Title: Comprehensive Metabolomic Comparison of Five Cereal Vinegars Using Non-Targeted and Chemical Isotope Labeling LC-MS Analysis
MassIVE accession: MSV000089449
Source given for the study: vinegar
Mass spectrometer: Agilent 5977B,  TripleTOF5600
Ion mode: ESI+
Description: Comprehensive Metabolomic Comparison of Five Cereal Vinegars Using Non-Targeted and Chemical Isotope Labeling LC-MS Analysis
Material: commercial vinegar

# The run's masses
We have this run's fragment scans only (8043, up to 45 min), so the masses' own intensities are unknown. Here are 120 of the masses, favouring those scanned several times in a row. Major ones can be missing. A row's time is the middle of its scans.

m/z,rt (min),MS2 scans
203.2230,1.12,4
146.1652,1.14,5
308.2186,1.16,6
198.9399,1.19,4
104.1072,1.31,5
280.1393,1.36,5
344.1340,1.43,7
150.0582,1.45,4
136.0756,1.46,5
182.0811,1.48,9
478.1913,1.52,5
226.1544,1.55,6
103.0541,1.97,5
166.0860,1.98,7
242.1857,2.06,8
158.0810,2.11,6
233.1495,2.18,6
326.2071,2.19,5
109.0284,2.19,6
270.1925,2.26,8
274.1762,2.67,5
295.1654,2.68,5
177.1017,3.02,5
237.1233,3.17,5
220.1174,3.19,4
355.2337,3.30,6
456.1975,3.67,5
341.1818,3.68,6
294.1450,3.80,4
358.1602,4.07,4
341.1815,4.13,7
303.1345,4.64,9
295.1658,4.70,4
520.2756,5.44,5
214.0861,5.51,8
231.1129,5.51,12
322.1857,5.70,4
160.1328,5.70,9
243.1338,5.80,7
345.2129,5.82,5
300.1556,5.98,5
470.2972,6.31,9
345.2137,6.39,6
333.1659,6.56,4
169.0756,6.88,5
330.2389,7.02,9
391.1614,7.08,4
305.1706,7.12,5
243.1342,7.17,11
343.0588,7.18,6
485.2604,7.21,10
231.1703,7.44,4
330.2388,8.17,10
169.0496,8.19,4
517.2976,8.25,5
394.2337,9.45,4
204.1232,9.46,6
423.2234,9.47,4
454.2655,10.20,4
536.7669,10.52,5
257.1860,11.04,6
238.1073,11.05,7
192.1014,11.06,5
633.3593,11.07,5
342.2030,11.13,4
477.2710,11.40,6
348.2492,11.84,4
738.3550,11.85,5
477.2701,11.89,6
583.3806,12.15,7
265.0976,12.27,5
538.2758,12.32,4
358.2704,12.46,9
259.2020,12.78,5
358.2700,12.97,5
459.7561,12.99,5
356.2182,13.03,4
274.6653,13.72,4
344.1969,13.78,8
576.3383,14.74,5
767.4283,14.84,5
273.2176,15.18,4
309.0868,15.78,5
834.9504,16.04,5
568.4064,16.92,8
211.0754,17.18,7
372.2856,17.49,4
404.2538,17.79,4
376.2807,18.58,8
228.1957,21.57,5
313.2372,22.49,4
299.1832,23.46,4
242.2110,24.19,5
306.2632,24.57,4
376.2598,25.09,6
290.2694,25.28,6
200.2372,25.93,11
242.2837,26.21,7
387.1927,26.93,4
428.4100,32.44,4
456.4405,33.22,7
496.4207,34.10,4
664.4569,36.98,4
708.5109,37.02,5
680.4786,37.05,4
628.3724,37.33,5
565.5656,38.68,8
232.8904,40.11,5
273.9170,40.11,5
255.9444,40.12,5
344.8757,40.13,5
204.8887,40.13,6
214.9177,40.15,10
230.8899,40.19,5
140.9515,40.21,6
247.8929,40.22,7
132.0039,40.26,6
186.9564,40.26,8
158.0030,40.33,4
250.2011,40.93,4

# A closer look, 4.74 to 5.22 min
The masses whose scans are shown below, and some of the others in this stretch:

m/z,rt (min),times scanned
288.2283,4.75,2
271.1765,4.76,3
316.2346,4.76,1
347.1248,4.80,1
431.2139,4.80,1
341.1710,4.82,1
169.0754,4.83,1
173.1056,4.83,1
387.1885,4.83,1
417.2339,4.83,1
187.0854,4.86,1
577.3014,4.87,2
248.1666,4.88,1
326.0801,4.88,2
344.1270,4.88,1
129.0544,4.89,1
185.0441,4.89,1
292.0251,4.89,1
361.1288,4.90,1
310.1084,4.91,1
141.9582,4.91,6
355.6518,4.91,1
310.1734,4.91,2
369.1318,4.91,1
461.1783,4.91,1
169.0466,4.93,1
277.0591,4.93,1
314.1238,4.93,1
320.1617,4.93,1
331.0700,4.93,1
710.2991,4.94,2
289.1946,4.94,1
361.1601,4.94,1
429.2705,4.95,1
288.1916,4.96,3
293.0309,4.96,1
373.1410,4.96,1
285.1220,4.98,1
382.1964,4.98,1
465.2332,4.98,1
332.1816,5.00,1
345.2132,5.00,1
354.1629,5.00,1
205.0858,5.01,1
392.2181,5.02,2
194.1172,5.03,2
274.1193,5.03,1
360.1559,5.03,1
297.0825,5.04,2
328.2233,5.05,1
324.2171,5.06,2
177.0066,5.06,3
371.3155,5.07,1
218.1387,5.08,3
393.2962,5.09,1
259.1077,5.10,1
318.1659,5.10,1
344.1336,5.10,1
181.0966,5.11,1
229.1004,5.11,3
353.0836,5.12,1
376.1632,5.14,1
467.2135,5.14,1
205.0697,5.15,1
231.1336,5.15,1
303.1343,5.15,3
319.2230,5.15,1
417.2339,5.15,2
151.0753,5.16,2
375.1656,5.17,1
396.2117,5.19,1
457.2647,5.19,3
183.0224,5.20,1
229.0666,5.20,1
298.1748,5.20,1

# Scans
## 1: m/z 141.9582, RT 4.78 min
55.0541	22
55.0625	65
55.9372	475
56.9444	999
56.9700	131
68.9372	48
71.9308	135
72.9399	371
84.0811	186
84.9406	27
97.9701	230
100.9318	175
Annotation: Likely inorganic or metal-containing ion. Estimated probability 0.80.

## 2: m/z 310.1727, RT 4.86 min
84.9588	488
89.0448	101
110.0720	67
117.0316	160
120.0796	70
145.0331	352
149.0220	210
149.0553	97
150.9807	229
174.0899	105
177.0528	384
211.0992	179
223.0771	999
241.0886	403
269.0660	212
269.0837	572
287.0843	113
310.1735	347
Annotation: Tentative composition C13H25N3NaO4+. This ion alone may not settle the call. Some main peaks are unassigned, so the spectrum may be mixed.

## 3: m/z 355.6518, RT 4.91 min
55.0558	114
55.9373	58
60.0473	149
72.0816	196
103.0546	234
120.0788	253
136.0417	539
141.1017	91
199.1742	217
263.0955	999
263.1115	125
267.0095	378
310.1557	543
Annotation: Fragments with one fitting formula: 103.0546 C8H7+, 72.0816 C4H10N+.

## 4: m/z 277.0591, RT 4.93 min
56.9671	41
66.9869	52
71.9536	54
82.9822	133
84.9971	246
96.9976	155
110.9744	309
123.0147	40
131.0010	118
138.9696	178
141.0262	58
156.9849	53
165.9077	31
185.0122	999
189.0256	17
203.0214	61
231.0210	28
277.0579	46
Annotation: Likely metal adduct ion. Estimated probability 0.53.

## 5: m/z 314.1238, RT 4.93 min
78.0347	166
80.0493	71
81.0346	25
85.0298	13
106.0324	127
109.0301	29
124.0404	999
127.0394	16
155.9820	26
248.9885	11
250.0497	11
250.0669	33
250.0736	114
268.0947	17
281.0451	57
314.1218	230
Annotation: Likely formula C14H19NO7 ([M+H]+, ion C14H20NO7+). Estimated probability 0.91.
Assigned peaks: 78.0347: C5H4N+ | 80.0493: C5H6N+ | 124.0404: C6H6NO2+ loss of C8H14O5 | 314.1218: C14H20NO7+ (precursor)
Chance of each structure for C14H19NO7 [M+H]+: 17% CCOC1OC(COC(=O)c2cccnc2)C(O)C(O)C1O (in silico) | 83% not listed

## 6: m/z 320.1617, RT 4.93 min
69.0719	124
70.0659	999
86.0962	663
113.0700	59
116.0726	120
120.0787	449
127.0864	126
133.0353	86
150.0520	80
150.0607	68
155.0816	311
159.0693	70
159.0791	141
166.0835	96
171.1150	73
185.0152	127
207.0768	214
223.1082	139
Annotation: Tentative composition C16H22N3O4+. Estimated probability 0.72.
Assigned peaks: 70.0659: C4H8N+ | 86.0962: C5H12N+ | 127.0864: C6H11N2O+ loss of C10H11NO3 | 150.0520: C3H8N3O4+ loss of C13H14 | 155.0816: C7H11N2O2+ loss of C9H11NO2 | 159.0791: C9H9N3+• | 207.0768: C10H11N2O3+ loss of C6H11NO | 223.1082: C11H15N2O3+ loss of C5H7NO
Chance of each structure for C16H21N3O4 [M+H]+: 13% Pro-Gly-Phe, O=C(CNC(=O)C1CCCN1)NC(Cc1ccccc1)C(=O)O | 8% Phe-Pro-Gly, NC(Cc1ccccc1)C(=O)N1CCCC1C(=O)NCC(=O)O | 6% Gly-Pro-Phe, NCC(=O)N1CCCC1C(=O)NC(Cc1ccccc1)C(=O)O | 73% not listed

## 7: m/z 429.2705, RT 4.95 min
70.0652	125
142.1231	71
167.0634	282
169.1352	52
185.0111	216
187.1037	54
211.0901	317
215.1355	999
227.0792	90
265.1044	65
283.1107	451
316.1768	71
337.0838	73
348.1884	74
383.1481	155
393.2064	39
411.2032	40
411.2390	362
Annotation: Fragments with one fitting formula: 142.1231 C8H16NO+, 70.0652 C4H8N+.

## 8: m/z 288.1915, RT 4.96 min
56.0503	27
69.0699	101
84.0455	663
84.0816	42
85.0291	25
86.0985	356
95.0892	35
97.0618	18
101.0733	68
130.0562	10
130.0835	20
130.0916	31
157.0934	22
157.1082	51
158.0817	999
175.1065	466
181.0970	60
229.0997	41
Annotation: Tentative composition C13H26N3O4+. This ion alone may not settle the call.

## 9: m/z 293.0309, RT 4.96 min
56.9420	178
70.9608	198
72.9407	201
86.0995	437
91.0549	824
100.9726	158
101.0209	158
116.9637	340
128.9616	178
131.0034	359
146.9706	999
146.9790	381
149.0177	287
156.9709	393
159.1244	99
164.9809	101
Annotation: Likely inorganic or metal-containing ion. Estimated probability 0.65.

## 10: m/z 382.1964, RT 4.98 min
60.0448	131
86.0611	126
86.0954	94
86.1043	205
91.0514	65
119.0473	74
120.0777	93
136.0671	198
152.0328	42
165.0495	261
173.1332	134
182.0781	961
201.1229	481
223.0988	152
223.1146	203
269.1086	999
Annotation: Likely formula C18H27N3O6 ([M+H]+, ion C18H28N3O6+). Estimated probability 0.76.
Assigned peaks: 60.0448: C2H6NO+ | 86.0611: C4H8NO+ | 120.0777: C3H10N3O2+ | 173.1332: C13H17+ | 182.0781: C4H12N3O5+ | 201.1229: C9H17N2O3+ loss of C9H11NO3 | 223.0988: C15H13NO+•
Chance of each structure for C18H27N3O6 [M+H]+: 17% Leu-Ser-Tyr, CC(C)CC(N)C(=O)NC(CO)C(=O)NC(Cc1ccc(O)cc1)C(=O)O | 11% Ser-Leu-Tyr, CC(C)CC(NC(=O)C(N)CO)C(=O)NC(Cc1ccc(O)cc1)C(=O)O | 10% Ile-Ser-Tyr, CCC(C)C(N)C(=O)NC(CO)C(=O)NC(Cc1ccc(O)cc1)C(=O)O | 8% Ser-Ile-Tyr, CCC(C)C(NC(=O)C(N)CO)C(=O)NC(Cc1ccc(O)cc1)C(=O)O | 3% CCC(C)C(N)C(=O)NC(CO)C(=O)NC(Cc1ccccc1O)C(=O)O (in silico) | 51% not listed

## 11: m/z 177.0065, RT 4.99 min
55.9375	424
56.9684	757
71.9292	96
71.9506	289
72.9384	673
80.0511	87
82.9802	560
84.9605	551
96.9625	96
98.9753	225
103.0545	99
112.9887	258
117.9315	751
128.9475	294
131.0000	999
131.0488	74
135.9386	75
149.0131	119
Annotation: Likely inorganic or metal-containing ion. Estimated probability 0.80.

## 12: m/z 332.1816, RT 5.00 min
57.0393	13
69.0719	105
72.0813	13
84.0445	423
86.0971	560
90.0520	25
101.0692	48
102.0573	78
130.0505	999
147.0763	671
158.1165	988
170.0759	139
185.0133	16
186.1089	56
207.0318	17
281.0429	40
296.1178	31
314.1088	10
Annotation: Likely formula C14H25N3O6 ([M+H]+, ion C14H26N3O6+). Estimated probability 0.96.
Assigned peaks: 84.0445: C4H6NO+ | 86.0971: C5H12N+ | 130.0505: C5H8NO3+ | 147.0763: C5H11N2O3+ loss of C9H15NO3

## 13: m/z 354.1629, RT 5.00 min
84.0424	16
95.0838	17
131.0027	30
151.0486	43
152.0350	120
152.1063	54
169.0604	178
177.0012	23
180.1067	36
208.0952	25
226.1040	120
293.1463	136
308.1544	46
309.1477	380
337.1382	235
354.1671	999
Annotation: Comes out with scan 12, and the two masses fit one molecule, C14H25N3O6, as [M+H]+ there and [M+Na]+ here. Without that clue: Mass differences fit NH3 to 337.1382. Fragments with one fitting formula: 169.0604 C7H9N2O3+.

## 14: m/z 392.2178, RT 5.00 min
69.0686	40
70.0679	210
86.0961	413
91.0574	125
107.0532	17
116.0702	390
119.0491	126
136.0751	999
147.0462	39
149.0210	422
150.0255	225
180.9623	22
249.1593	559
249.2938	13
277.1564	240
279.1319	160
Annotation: Likely formula C20H29N3O5 ([M+H]+, ion C20H30N3O5+). Estimated probability 0.94. Class: Carboxylic acids and derivatives.
Assigned peaks: 86.0961: C5H12N+ | 116.0702: C5H10NO2+ | 119.0491: C8H7O+ | 136.0751: C8H10NO+ | 249.1593: C14H21N2O2+ loss of C6H9NO3 | 277.1564: C15H21N2O3+ loss of C5H9NO2
Chance of each structure for C20H29N3O5 [M+H]+: 20% Leu-Tyr-Pro, CC(C)CC(N)C(=O)NC(Cc1ccc(O)cc1)C(=O)N1CCCC1C(=O)O | 11% Ile-Tyr-Pro, CCC(C)C(N)C(=O)NC(Cc1ccc(O)cc1)C(=O)N1CCCC1C(=O)O | 69% not listed

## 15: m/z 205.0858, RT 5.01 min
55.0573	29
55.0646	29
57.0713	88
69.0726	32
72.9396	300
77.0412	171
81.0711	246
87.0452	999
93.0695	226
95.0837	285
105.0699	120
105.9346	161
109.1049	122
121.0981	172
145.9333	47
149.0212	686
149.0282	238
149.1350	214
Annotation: Tentative composition C12H13O3+. This spectrum alone may not be enough to confirm it. Some main peaks are unassigned, so the spectrum may be mixed.

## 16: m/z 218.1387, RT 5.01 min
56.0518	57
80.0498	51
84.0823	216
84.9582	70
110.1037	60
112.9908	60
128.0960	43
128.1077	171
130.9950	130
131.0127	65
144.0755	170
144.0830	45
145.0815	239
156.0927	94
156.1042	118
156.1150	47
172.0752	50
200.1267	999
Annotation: Composition C10H20NO4+; not identified further.

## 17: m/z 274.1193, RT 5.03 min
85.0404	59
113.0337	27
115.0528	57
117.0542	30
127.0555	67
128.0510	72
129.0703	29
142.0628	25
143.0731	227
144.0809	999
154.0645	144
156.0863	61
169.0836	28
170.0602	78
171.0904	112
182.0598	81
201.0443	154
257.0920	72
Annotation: Likely formula C14H15N3O3 ([M+H]+, ion C14H16N3O3+). Estimated probability 0.95.
Assigned peaks: 85.0404: C3H5N2O+ loss of C11H11NO2 | 143.0731: C10H9N+• | 144.0809: C10H10N+ loss of C4H6N2O3 | 154.0645: C11H8N+ loss of C3H8N2O3 | 170.0602: C11H8NO+ loss of C3H8N2O2 | 182.0598: C12H8NO+ loss of C2H8N2O2 | 257.0920: C14H13N2O3+ loss of NH3

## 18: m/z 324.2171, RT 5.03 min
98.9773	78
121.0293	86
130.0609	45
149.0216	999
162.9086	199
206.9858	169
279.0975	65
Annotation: Composition C18H30NO4+; not identified further. Some main peaks are unassigned, so the spectrum may be mixed.

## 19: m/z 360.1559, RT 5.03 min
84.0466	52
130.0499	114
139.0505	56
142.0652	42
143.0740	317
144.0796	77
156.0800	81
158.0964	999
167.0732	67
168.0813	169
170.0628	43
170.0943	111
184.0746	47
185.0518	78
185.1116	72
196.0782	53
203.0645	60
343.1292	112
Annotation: Likely formula C18H21N3O5 ([M+H]+, ion C18H22N3O5+). Estimated probability 0.97. Class: Carboxylic acids and derivatives.
Assigned peaks: 130.0499: C5H8NO3+ | 139.0505: C6H7N2O2+ | 142.0652: C10H8N+ | 143.0740: C10H9N+• | 158.0964: C11H12N+ | 168.0813: C12H10N+ loss of C6H12N2O5 | 343.1292: C18H19N2O5+ loss of NH3
Chance of each structure for C18H21N3O5 [M+H]+: 10% CC1NC(C(=O)NC(CCC(=O)O)C(=O)O)Cc2c1[nH]c1ccccc21 (in silico) | 90% not listed

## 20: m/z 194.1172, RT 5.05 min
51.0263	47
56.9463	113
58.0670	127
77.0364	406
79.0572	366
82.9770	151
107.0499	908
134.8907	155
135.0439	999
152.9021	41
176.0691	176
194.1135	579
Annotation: Mass differences fit C3H9N to 135.0439. Fragments with one fitting formula: 107.0499 C7H7O+.

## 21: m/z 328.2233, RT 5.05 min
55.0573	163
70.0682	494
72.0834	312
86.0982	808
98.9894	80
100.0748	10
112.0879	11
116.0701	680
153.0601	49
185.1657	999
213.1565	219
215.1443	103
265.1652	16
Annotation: Tentative composition C16H30N3O4+. This spectrum alone may not be enough to confirm it. Some main peaks are unassigned, so the spectrum may be mixed.

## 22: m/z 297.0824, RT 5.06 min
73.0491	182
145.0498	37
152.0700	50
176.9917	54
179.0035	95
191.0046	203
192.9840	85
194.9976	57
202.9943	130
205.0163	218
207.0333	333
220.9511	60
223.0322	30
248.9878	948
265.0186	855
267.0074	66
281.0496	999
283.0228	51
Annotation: Likely siloxane background ion. Estimated probability 0.95.

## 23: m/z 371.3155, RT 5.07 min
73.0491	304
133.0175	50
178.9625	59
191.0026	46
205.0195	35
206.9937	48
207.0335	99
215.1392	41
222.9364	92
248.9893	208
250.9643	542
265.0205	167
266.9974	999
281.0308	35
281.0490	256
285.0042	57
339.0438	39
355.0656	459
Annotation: Likely siloxane background ion. Estimated probability 0.95.

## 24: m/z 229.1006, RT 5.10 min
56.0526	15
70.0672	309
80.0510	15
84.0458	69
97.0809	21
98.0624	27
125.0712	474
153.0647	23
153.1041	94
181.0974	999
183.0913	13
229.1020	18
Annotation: Tentative composition C10H17N2O2S+. This spectrum alone may not be enough to confirm it. Estimated probability 0.76.
Assigned peaks: 125.0712: C6H9N2O+ loss of C4H8OS | 181.0974: C9H13N2O2+ loss of CH4S | 229.1020: C10H17N2O2S+ (precursor)
Chance of each structure for C10H16N2O2S [M+H]+: 42% cyclo(methionylpropyl), CSCCC1NC(=O)C2CCCN2C1=O | 58% not listed

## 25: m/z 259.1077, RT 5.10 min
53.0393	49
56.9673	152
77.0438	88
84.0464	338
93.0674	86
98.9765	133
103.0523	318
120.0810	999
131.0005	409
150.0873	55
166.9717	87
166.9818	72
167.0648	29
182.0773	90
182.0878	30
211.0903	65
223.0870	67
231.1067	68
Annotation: Tentative composition C14H15N2O3+. Some main peaks are unassigned, so the spectrum may be mixed.

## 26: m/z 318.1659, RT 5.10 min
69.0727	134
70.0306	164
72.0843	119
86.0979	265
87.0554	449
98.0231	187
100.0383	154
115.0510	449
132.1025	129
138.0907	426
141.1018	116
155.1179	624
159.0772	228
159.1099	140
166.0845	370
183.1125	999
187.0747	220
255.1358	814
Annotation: Likely formula C13H23N3O6 ([M+H]+, ion C13H24N3O6+). Estimated probability 0.92.
Assigned peaks: 87.0554: C3H7N2O+ | 98.0231: C4H4NO2+ | 115.0510: C4H7N2O2+ | 132.1025: C6H14NO2+ loss of C7H10N2O4 | 138.0907: C8H12NO+ loss of C5H12N2O5 | 141.1018: C7H13N2O+ loss of C6H11NO5 | 155.1179: C8H15N2O+ loss of C5H9NO5 | 159.0772: C6H11N2O3+ loss of C7H13NO3 | 183.1125: C9H15N2O2+ loss of C4H9NO4

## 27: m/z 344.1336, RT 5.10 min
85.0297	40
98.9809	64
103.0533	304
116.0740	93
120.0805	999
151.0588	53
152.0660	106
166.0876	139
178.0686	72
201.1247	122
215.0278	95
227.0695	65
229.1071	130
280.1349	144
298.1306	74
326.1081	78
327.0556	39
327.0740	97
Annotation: Likely formula C15H21NO8 ([M+H]+, ion C15H22NO8+). Estimated probability 0.72.
Assigned peaks: 120.0805: C8H10N+ | 227.0695: C14H11O3+ | 229.1071: C11H17O5+ loss of C4H5NO3 | 298.1306: C14H20NO6+ loss of CH2O2
Chance of each structure for C15H21NO8 [M+H]+: 35% O=C(O)C(Cc1ccccc1)NC(=O)C(O)C(O)C(O)C(O)CO | 65% not listed

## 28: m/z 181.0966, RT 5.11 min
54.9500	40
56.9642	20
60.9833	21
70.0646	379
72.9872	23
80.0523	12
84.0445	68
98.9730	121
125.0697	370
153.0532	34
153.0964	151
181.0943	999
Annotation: Fragments with one fitting formula: 84.0445 C4H6NO+, 70.0646 C4H8N+. Commonly read as 84.0445 (glutamate or glutamine fragment), 70.0646 (proline immonium), though other structures fit.

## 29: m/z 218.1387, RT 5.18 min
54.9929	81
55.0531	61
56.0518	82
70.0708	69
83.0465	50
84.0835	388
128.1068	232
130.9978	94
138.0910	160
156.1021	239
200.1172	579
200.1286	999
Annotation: Composition C10H20NO4+; not identified further. Estimated probability 1.00.
Assigned peaks: 128.1068: C7H14NO+ loss of C3H6O3 | 138.0910: C8H12NO+ | 156.1021: C8H14NO2+ loss of C2H6O2 | 200.1286: C10H18NO3+ loss of H2O

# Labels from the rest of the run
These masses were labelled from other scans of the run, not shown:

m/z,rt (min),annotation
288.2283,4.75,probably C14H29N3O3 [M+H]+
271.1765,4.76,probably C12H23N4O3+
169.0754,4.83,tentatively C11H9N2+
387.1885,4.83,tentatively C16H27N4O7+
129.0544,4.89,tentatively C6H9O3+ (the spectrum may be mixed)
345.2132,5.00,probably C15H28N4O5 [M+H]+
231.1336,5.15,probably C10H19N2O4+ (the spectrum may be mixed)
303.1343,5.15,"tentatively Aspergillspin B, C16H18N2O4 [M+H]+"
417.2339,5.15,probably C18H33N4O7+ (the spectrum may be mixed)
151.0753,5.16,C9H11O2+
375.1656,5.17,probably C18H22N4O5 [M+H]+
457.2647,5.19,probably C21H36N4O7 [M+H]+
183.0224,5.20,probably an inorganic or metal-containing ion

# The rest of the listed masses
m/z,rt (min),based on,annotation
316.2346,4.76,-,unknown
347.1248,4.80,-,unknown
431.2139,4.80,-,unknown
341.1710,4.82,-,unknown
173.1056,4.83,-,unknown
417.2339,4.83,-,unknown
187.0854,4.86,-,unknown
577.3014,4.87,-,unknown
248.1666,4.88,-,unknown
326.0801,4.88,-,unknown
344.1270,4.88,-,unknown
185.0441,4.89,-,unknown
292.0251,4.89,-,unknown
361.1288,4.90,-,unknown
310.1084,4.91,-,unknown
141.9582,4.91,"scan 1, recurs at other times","probably an inorganic or metal-containing ion (perhaps background, or a peak's tail)"
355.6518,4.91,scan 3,unknown
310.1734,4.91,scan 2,tentatively C13H25N3NaO4+ (the spectrum may be mixed)
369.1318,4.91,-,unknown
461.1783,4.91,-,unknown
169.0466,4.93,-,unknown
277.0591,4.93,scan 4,probably a metal adduct ion
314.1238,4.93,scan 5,probably C14H19NO7 [M+H]+
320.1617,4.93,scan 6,tentatively C16H22N3O4+
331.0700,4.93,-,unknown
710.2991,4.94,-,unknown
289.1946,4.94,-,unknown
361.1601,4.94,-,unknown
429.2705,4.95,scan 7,unknown
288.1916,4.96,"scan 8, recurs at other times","tentatively C13H26N3O4+ (perhaps background, or a peak's tail)"
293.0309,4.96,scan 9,probably an inorganic or metal-containing ion
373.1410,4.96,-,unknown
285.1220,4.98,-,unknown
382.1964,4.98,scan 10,probably C18H27N3O6 [M+H]+
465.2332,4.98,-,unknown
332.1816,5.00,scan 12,probably C14H25N3O6 [M+H]+
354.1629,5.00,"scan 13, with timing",probably [M+Na]+ of the molecule that gives 332.1816 (C14H25N3O6)
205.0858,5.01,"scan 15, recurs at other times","tentatively C12H13O3+ (the spectrum may be mixed) (perhaps background, or a peak's tail)"
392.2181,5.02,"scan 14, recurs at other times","probably C20H29N3O5 [M+H]+ (perhaps background, or a peak's tail)"
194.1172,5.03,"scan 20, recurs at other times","unknown (perhaps background, or a peak's tail)"
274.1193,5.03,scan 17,probably C14H15N3O3 [M+H]+
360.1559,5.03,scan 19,probably C18H21N3O5 [M+H]+
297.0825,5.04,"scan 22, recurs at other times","probably a siloxane background ion (perhaps background, or a peak's tail)"
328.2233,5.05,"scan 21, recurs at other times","tentatively C16H30N3O4+ (the spectrum may be mixed) (perhaps background, or a peak's tail)"
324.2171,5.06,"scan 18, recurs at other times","probably C18H30NO4+ (the spectrum may be mixed) (perhaps background, or a peak's tail)"
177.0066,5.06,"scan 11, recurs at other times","probably an inorganic or metal-containing ion (perhaps background, or a peak's tail)"
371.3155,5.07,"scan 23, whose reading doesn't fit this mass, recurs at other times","unknown (perhaps background, or a peak's tail)"
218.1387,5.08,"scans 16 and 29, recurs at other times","probably C10H20NO4+ (perhaps background, or a peak's tail)"
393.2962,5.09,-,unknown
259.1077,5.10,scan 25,tentatively C14H15N2O3+ (the spectrum may be mixed)
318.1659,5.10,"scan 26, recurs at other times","probably C13H23N3O6 [M+H]+ (perhaps background, or a peak's tail)"
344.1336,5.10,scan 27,probably C15H21NO8 [M+H]+
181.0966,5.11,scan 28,unknown
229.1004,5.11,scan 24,tentatively C10H17N2O2S+
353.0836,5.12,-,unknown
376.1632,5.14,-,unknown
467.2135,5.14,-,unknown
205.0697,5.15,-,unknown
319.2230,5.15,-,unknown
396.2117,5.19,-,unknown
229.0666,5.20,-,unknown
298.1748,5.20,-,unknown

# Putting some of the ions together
- At 5.00 min, 2 masses probably come from one molecule, C14H25N3O6: 332.1816 [M+H]+ and 354.1629 [M+Na]+.